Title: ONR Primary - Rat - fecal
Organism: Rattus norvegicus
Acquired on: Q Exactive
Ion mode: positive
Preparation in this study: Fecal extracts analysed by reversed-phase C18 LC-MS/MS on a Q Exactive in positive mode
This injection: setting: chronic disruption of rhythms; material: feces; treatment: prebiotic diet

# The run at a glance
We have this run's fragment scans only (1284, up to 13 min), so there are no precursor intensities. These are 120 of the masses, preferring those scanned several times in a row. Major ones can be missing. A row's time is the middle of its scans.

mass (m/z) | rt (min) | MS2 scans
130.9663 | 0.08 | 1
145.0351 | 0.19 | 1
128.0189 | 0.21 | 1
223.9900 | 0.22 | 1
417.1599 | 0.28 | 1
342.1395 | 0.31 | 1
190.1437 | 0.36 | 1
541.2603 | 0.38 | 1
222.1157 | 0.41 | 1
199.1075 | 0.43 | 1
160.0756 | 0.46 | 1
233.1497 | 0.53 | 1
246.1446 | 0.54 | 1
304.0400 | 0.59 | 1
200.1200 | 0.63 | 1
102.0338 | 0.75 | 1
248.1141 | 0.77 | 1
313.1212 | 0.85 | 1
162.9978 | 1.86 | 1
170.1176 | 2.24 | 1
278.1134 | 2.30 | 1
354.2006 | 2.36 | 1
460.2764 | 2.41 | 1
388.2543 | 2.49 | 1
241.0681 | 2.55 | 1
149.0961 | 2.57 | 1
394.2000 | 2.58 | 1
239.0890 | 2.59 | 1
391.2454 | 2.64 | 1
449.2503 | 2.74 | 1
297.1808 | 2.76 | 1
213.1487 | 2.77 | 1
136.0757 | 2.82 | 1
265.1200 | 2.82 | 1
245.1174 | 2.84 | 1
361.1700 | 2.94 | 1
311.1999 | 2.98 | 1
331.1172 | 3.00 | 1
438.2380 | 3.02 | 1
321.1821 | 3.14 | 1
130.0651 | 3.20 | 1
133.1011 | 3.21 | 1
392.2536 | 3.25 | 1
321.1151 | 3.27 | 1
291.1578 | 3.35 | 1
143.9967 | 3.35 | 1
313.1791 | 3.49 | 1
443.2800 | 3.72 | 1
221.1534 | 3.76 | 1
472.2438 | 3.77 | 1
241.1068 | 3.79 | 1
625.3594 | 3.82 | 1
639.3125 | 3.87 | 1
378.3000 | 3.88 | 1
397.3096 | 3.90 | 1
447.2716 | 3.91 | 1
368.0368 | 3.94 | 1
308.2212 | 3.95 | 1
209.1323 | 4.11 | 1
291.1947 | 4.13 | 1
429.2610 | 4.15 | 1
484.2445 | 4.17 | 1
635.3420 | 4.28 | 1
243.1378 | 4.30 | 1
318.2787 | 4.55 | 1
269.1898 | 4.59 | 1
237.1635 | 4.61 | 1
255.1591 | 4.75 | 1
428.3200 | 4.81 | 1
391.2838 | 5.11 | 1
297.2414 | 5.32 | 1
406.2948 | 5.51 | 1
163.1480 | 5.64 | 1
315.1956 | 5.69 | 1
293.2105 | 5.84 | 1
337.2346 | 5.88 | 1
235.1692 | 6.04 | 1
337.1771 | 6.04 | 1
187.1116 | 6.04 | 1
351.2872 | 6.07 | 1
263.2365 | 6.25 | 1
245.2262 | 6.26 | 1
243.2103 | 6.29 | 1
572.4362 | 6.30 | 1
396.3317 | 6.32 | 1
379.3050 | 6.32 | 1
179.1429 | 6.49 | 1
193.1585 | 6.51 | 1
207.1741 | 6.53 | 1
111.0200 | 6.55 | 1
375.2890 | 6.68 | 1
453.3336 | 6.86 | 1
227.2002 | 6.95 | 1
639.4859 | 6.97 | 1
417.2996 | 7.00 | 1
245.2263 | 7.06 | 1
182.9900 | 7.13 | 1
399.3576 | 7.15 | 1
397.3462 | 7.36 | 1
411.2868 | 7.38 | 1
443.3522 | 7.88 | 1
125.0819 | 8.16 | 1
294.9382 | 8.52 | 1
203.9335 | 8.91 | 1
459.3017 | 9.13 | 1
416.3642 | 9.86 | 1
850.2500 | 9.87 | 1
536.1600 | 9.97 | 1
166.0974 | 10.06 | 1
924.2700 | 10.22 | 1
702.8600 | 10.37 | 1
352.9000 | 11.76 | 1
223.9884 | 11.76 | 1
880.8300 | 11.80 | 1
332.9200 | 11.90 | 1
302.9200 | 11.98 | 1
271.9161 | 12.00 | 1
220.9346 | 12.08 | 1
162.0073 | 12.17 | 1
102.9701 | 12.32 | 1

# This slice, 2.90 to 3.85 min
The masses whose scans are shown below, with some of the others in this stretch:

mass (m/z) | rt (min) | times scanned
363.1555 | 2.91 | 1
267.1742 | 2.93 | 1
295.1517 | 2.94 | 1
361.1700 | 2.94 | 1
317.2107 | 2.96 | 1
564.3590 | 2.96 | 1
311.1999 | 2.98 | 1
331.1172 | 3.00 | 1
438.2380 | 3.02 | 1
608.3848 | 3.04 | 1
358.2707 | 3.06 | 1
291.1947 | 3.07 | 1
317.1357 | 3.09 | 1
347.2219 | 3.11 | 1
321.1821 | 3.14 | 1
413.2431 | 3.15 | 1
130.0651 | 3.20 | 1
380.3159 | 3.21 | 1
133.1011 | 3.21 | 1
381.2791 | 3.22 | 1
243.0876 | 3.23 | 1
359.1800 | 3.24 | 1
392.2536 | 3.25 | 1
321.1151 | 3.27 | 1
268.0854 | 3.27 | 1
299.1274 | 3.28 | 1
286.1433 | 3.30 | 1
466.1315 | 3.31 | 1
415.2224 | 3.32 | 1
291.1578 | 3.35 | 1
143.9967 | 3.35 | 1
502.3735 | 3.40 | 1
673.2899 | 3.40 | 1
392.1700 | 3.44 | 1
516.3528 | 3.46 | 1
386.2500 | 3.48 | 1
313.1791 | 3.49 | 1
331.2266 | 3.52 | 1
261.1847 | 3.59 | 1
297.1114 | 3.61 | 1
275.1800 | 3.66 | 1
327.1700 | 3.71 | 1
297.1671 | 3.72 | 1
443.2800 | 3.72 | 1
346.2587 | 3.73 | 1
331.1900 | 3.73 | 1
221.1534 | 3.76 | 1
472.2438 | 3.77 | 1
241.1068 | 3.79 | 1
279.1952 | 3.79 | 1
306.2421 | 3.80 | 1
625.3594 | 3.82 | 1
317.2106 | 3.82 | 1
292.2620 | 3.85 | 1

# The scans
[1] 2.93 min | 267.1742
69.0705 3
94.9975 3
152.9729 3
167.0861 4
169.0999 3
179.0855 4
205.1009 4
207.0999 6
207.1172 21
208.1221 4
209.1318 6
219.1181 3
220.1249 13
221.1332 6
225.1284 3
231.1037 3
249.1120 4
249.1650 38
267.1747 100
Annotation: Ion formula C19H23O+; adduct and structure open. Estimated probability 0.99.
Peaks:
- m/z 69.0705 C5H9+
- m/z 167.0861 C13H11+
- m/z 179.0855 C14H11+ (C5H12O lost)
- m/z 205.1009 C16H13+
- m/z 207.1172 C16H15+ (C3H8O lost)
- m/z 209.1318 C16H17+ (C3H6O lost)
- m/z 220.1249 C17H16+•
- m/z 221.1332 C17H17+ (C2H6O lost)
- m/z 225.1284 C16H17O+ (C3H6 lost)
- m/z 267.1747 C19H23O+ precursor

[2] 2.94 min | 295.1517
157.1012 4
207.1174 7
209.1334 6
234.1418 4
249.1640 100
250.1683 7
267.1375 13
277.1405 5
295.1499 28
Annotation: Best ion formula, uncertain: C14H24NaO5+. A better scan would help confirm this. Much of the strong signal is not assigned to this ion.

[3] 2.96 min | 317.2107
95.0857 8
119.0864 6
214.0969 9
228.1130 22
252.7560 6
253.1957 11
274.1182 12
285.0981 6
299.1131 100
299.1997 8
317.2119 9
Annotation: Best ion formula, uncertain: C20H29O3+. Another ion of the same compound would help confirm this. Much of the strong signal is not assigned to this ion.

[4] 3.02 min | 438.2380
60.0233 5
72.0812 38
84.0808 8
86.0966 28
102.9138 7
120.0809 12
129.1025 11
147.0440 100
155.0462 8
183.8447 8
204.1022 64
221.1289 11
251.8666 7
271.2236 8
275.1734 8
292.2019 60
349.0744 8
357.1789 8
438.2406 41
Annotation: Tentatively Dicoumaroyl Spermidine, O=C(C=Cc1ccc(O)cc1)NCCCCNCCCNC(=O)C=Cc1ccc(O)cc1 (C25H31N3O4, [M+H]+). Estimated probability 0.50.
Peaks:
- m/z 72.0812 C4H10N+
- m/z 84.0808 C5H10N+
- m/z 86.0966 C5H12N+
- m/z 120.0809 C8H10N+
- m/z 129.1025 C6H13N2O+
- m/z 147.0440 C9H7O2+
- m/z 155.0462 C6H7N2O3+
- m/z 204.1022 C12H14NO2+
- m/z 221.1289 C12H17N2O2+
- m/z 292.2019 C16H26N3O2+
- m/z 438.2406 C25H32N3O4+ precursor
Ranked candidates for C25H31N3O4 [M+H]+:
- Dicoumaroyl Spermidine, O=C(C=Cc1ccc(O)cc1)NCCCCNCCCNC(=O)C=Cc1ccc(O)cc1 0.50
- O=C1CC(c2ccc(O)cc2)NCCCN(C(=O)C=Cc2ccc(O)cc2)CCCCN1 0.09
- O=C1CC(c2ccc(O)cc2)NCCCCN(C(=O)C=Cc2ccc(O)cc2)CCCN1 (in silico) 0.03
- not listed 0.38

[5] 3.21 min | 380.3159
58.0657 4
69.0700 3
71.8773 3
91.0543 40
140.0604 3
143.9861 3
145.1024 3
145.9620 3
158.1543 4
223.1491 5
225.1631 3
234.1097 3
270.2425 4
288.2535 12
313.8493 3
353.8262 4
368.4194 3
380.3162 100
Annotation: Best ion formula, uncertain: C23H42NO3+. A better scan would help confirm this. Estimated probability 0.90.
Peaks:
- m/z 58.0657 C3H8N+
- m/z 69.0700 C5H9+
- m/z 91.0543 C7H7+
- m/z 158.1543 C9H20NO+
- m/z 270.2425 C16H32NO2+
- m/z 288.2535 C16H34NO3+ (C7H8 lost)
- m/z 380.3162 C23H42NO3+ precursor

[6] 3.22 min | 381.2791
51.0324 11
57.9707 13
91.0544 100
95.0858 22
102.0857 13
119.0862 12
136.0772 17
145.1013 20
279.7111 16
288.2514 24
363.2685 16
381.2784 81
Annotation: Best ion formula, uncertain: C26H37O2+. A better scan would help confirm this. Estimated probability 0.79.
Peaks:
- m/z 91.0544 C7H7+
- m/z 95.0858 C7H11+
- m/z 119.0862 C9H11+
- m/z 145.1013 C11H13+
- m/z 363.2685 C26H35O+ (H2O lost)
- m/z 381.2784 C26H37O2+ precursor

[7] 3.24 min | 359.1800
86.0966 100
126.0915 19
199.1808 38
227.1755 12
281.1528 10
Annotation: Low-mass fragments fit 126.0915 C7H12NO+, 86.0966 C5H12N+. Possible markers: 86.0966 (leucine or isoleucine immonium). Formula candidates: C16H27N2O7+, score 0.19. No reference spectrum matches.

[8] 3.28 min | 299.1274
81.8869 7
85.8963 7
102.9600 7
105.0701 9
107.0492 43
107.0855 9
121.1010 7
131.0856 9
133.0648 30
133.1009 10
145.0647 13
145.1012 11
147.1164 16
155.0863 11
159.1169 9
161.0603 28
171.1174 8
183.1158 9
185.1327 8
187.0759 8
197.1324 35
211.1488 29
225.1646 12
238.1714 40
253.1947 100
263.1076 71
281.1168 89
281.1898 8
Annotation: Ion formula C18H19O4+; adduct and structure open. Estimated probability 1.00.
Peaks:
- m/z 105.0701 C8H9+
- m/z 107.0492 C7H7O+
- m/z 107.0855 C8H11+
- m/z 121.1010 C9H13+
- m/z 131.0856 C10H11+
- m/z 133.0648 C9H9O+
- m/z 133.1009 C10H13+
- m/z 145.0647 C10H9O+
- m/z 145.1012 C11H13+
- m/z 147.1164 C11H15+
- m/z 155.0863 C12H11+
- m/z 159.1169 C12H15+
- m/z 161.0603 C10H9O2+
- m/z 171.1174 C13H15+
- m/z 185.1327 C14H17+
- m/z 187.0759 C12H11O2+
- m/z 197.1324 C15H17+
- m/z 211.1488 C16H19+ (C2O4 lost)
- m/z 263.1076 C18H15O2+ (2 H2O lost)
- m/z 281.1168 C18H17O3+ (H2O lost)

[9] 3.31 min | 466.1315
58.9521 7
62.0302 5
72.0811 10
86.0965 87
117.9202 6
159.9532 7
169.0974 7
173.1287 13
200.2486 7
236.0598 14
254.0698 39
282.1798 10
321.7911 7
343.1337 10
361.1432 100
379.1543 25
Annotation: Low-mass fragments fit 173.1287 C8H17N2O2+, 169.0974 C8H13N2O2+, 86.0965 C5H12N+, 72.0811 C4H10N+. Possible markers: 86.0965 (leucine or isoleucine immonium). No formula scored well. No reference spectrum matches.

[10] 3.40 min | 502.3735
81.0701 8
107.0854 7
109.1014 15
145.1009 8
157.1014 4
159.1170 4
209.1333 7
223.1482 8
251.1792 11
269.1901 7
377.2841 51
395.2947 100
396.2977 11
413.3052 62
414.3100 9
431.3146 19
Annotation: Ion C27H52NO7+, likely [M+NH4]+ of C27H48O7; structure open. Much of the strong signal is not assigned to this ion.

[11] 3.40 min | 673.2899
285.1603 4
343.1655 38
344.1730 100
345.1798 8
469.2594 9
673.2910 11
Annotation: Formula candidates: C41H41N2O7+, score 0.20. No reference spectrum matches.

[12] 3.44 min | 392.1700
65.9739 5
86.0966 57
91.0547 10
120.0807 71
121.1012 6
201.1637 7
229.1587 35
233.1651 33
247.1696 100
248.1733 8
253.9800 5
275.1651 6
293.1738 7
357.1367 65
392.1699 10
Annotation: Best ion formula, uncertain: C20H26NO7+. A better scan would help confirm this. Estimated probability 0.69.
Peaks:
- m/z 86.0966 C5H12N+
- m/z 91.0547 C7H7+
- m/z 120.0807 C8H10N+
- m/z 121.1012 C9H13+
- m/z 201.1637 C15H21+
- m/z 229.1587 C16H21O+
- m/z 247.1696 C16H23O2+
- m/z 275.1651 C17H23O3+
- m/z 293.1738 C17H25O4+ (C3HNO3 lost)
- m/z 392.1699 C20H26NO7+ precursor

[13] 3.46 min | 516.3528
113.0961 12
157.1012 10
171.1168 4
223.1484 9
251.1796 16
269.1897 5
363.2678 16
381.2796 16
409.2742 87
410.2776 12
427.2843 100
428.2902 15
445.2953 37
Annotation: Ion C27H50NO8+, likely [M+NH4]+ of C27H46O8; structure open. Estimated probability 0.88.
Peaks:
- m/z 113.0961 C7H13O+
- m/z 157.1012 C12H13+
- m/z 171.1168 C13H15+
- m/z 223.1484 C17H19+
- m/z 251.1796 C19H23+
- m/z 269.1897 C19H25O+
- m/z 381.2796 C26H37O2+
- m/z 427.2843 C27H39O4+
- m/z 445.2953 C27H41O5+

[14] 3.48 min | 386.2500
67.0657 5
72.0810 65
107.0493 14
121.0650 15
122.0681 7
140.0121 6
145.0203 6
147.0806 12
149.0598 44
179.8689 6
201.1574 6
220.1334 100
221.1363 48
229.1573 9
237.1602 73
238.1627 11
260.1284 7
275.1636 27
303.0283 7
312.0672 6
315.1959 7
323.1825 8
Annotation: Low-mass fragments fit 121.0650 C8H9O+, 107.0493 C7H7O+, 72.0810 C4H10N+. No formula scored well. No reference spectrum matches.

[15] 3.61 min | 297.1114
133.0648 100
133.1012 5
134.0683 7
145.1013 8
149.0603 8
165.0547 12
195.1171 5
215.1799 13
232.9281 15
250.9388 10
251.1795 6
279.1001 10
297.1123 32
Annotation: Best ion formula, uncertain: C18H17O4+. Estimated probability 0.78.
Peaks:
- m/z 133.0648 C9H9O+
- m/z 133.1012 C10H13+
- m/z 145.1013 C11H13+
- m/z 149.0603 C9H9O2+
- m/z 165.0547 C9H9O3+
- m/z 195.1171 C15H15+
- m/z 297.1123 C18H17O4+ precursor
Ranked candidates for C18H18O5 [M+H-H2O]+:
- 4-Hydroxyenterolactone, O=C1OCC(Cc2cccc(O)c2)C1Cc1ccc(O)c(O)c1 0.06
- 5-Hydroxyenterolactone, O=C1OCC(Cc2cccc(O)c2)C1Cc1cc(O)cc(O)c1 0.04
- not listed 0.90

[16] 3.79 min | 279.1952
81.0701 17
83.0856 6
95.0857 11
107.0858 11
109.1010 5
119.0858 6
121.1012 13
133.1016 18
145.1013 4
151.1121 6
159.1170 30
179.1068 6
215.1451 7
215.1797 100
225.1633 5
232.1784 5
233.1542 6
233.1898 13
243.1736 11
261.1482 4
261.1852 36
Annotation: Ion C17H27O3+, likely [M+H]+ of C17H26O3; structure open. Estimated probability 0.75.
Peaks:
- m/z 81.0701 C6H9+
- m/z 83.0856 C6H11+
- m/z 95.0857 C7H11+
- m/z 107.0858 C8H11+
- m/z 109.1010 C8H13+
- m/z 119.0858 C9H11+
- m/z 121.1012 C9H13+
- m/z 133.1016 C10H13+
- m/z 145.1013 C11H13+
- m/z 151.1121 C10H15O+
- m/z 159.1170 C12H15+
- m/z 179.1068 C11H15O2+
- m/z 215.1797 C16H23+ (CH2O2 + H2O lost)
- m/z 225.1633 C17H21+ (3 H2O lost)
- m/z 233.1542 C15H21O2+ (C2H6O lost)
- m/z 233.1898 C16H25O+ (CH2O2 lost)
- m/z 243.1736 C17H23O+ (2 H2O lost)
- m/z 261.1852 C17H25O2+ (H2O lost)

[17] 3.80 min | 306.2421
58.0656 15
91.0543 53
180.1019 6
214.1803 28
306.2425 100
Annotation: Ion C19H32NO2+, likely [M]+ of C19H32NO2; structure open. Estimated probability 0.98. Likely class: Benzene and substituted derivatives.
Peaks:
- m/z 58.0656 C3H8N+
- m/z 91.0543 C7H7+
- m/z 180.1019 C10H14NO2+
- m/z 214.1803 C12H24NO2+ (C7H8 lost)
- m/z 306.2425 C19H32NO2+ precursor
Ranked candidates for C19H32NO2 [M]+:
- C[N+](C)(CCCCCCCCCC(=O)O)Cc1ccccc1 (in silico) 0.21
- not listed 0.79

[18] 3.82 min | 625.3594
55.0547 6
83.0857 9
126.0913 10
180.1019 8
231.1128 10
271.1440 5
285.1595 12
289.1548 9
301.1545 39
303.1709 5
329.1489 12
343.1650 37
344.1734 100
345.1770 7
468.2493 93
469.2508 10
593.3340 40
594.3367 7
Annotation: Ion C34H49N4O7+, likely [M+H]+ of C34H48N4O7; structure open. Estimated probability 0.98.
Peaks:
- m/z 55.0547 C4H7+
- m/z 83.0857 C6H11+
- m/z 126.0913 C7H12NO+
- m/z 180.1019 C10H14NO2+
- m/z 231.1128 C13H15N2O2+
- m/z 271.1440 C16H19N2O2+
- m/z 285.1595 C17H21N2O2+
- m/z 289.1548 C16H21N2O3+
- m/z 301.1545 C17H21N2O3+
- m/z 303.1709 C17H23N2O3+
- m/z 329.1489 C18H21N2O4+
- m/z 343.1650 C19H23N2O4+
- m/z 344.1734 C19H24N2O4+•
- m/z 468.2493 C26H34N3O5+
- m/z 593.3340 C33H45N4O6+ (CH4O lost)

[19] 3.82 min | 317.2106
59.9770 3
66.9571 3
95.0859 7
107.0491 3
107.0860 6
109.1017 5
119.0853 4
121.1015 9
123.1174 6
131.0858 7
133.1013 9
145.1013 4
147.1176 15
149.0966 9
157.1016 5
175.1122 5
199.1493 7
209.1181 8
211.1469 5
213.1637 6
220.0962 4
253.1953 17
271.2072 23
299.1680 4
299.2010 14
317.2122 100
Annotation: Ion C20H29O3+, likely [M+H]+ of C20H28O3; structure open. Estimated probability 0.82.
Peaks:
- m/z 95.0859 C7H11+
- m/z 107.0491 C7H7O+
- m/z 107.0860 C8H11+
- m/z 109.1017 C8H13+
- m/z 119.0853 C9H11+
- m/z 121.1015 C9H13+
- m/z 123.1174 C9H15+
- m/z 131.0858 C10H11+
- m/z 133.1013 C10H13+
- m/z 145.1013 C11H13+
- m/z 147.1176 C11H15+
- m/z 149.0966 C10H13O+
- m/z 157.1016 C12H13+
- m/z 175.1122 C12H15O+
- m/z 209.1181 C12H17O3+
- m/z 213.1637 C16H21+
- m/z 253.1953 C19H25+ (CH2O2 + H2O lost)
- m/z 299.2010 C20H27O2+ (H2O lost)
- m/z 317.2122 C20H29O3+ precursor
Ranked candidates for C20H28O3 [M+H]+:
- C=C1C(=O)C23CCC4C(C)(C(=O)O)CCCC4(C)C2CCC1C3 0.06
- C=CC1(C)CC2CCC3C(C)(C(=O)O)CCCC3(C)C2=CC1=O 0.04
- not listed 0.90

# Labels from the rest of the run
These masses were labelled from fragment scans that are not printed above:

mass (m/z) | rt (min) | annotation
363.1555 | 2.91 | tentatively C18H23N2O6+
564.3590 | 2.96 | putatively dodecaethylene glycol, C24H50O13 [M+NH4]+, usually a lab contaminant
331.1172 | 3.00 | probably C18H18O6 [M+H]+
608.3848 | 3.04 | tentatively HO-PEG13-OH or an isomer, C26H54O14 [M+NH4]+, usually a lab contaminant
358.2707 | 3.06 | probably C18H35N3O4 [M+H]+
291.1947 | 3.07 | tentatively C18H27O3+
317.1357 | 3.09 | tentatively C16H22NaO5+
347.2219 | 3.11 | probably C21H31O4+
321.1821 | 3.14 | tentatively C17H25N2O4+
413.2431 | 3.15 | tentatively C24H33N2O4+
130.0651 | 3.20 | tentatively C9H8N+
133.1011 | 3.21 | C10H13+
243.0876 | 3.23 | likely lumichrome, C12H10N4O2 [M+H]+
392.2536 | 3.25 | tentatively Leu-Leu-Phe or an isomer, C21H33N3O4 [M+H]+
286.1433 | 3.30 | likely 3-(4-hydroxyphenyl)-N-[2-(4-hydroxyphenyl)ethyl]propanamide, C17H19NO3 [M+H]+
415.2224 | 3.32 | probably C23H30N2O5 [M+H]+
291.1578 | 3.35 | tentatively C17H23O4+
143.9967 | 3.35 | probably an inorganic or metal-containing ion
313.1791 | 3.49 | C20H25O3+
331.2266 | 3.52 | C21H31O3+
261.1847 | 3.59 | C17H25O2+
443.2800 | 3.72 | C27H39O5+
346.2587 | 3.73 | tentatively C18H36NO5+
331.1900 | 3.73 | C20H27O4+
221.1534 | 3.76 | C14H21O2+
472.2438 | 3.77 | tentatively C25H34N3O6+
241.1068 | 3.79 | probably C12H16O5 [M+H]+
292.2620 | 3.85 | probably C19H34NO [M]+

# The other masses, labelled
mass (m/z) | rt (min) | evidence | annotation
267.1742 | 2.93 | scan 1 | C19H23O+
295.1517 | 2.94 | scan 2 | tentatively C14H24NaO5+ (the spectrum may be mixed)
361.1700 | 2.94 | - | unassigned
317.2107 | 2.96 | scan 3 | tentatively C20H29O3+ (the spectrum may be mixed)
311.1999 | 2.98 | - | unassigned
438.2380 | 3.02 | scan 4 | tentatively Dicoumaroyl Spermidine, C25H31N3O4 [M+H]+
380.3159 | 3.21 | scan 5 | tentatively C23H42NO3+
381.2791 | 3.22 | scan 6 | tentatively C26H37O2+
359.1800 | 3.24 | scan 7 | unassigned
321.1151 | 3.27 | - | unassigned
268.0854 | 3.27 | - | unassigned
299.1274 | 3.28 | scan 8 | C18H19O4+
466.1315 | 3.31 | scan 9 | unassigned
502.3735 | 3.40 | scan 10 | probably C27H48O7 [M+NH4]+ (the spectrum may be mixed)
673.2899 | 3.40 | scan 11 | unassigned
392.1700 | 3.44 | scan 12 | tentatively C20H26NO7+
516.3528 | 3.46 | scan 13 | probably C27H46O8 [M+NH4]+
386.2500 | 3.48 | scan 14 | unassigned
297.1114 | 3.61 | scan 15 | tentatively C18H17O4+
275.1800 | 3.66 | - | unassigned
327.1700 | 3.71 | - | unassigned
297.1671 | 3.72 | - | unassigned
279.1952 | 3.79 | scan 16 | probably C17H26O3 [M+H]+
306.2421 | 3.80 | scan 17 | probably C19H32NO2 [M]+
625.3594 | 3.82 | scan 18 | probably C34H48N4O7 [M+H]+
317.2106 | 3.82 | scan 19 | probably C20H28O3 [M+H]+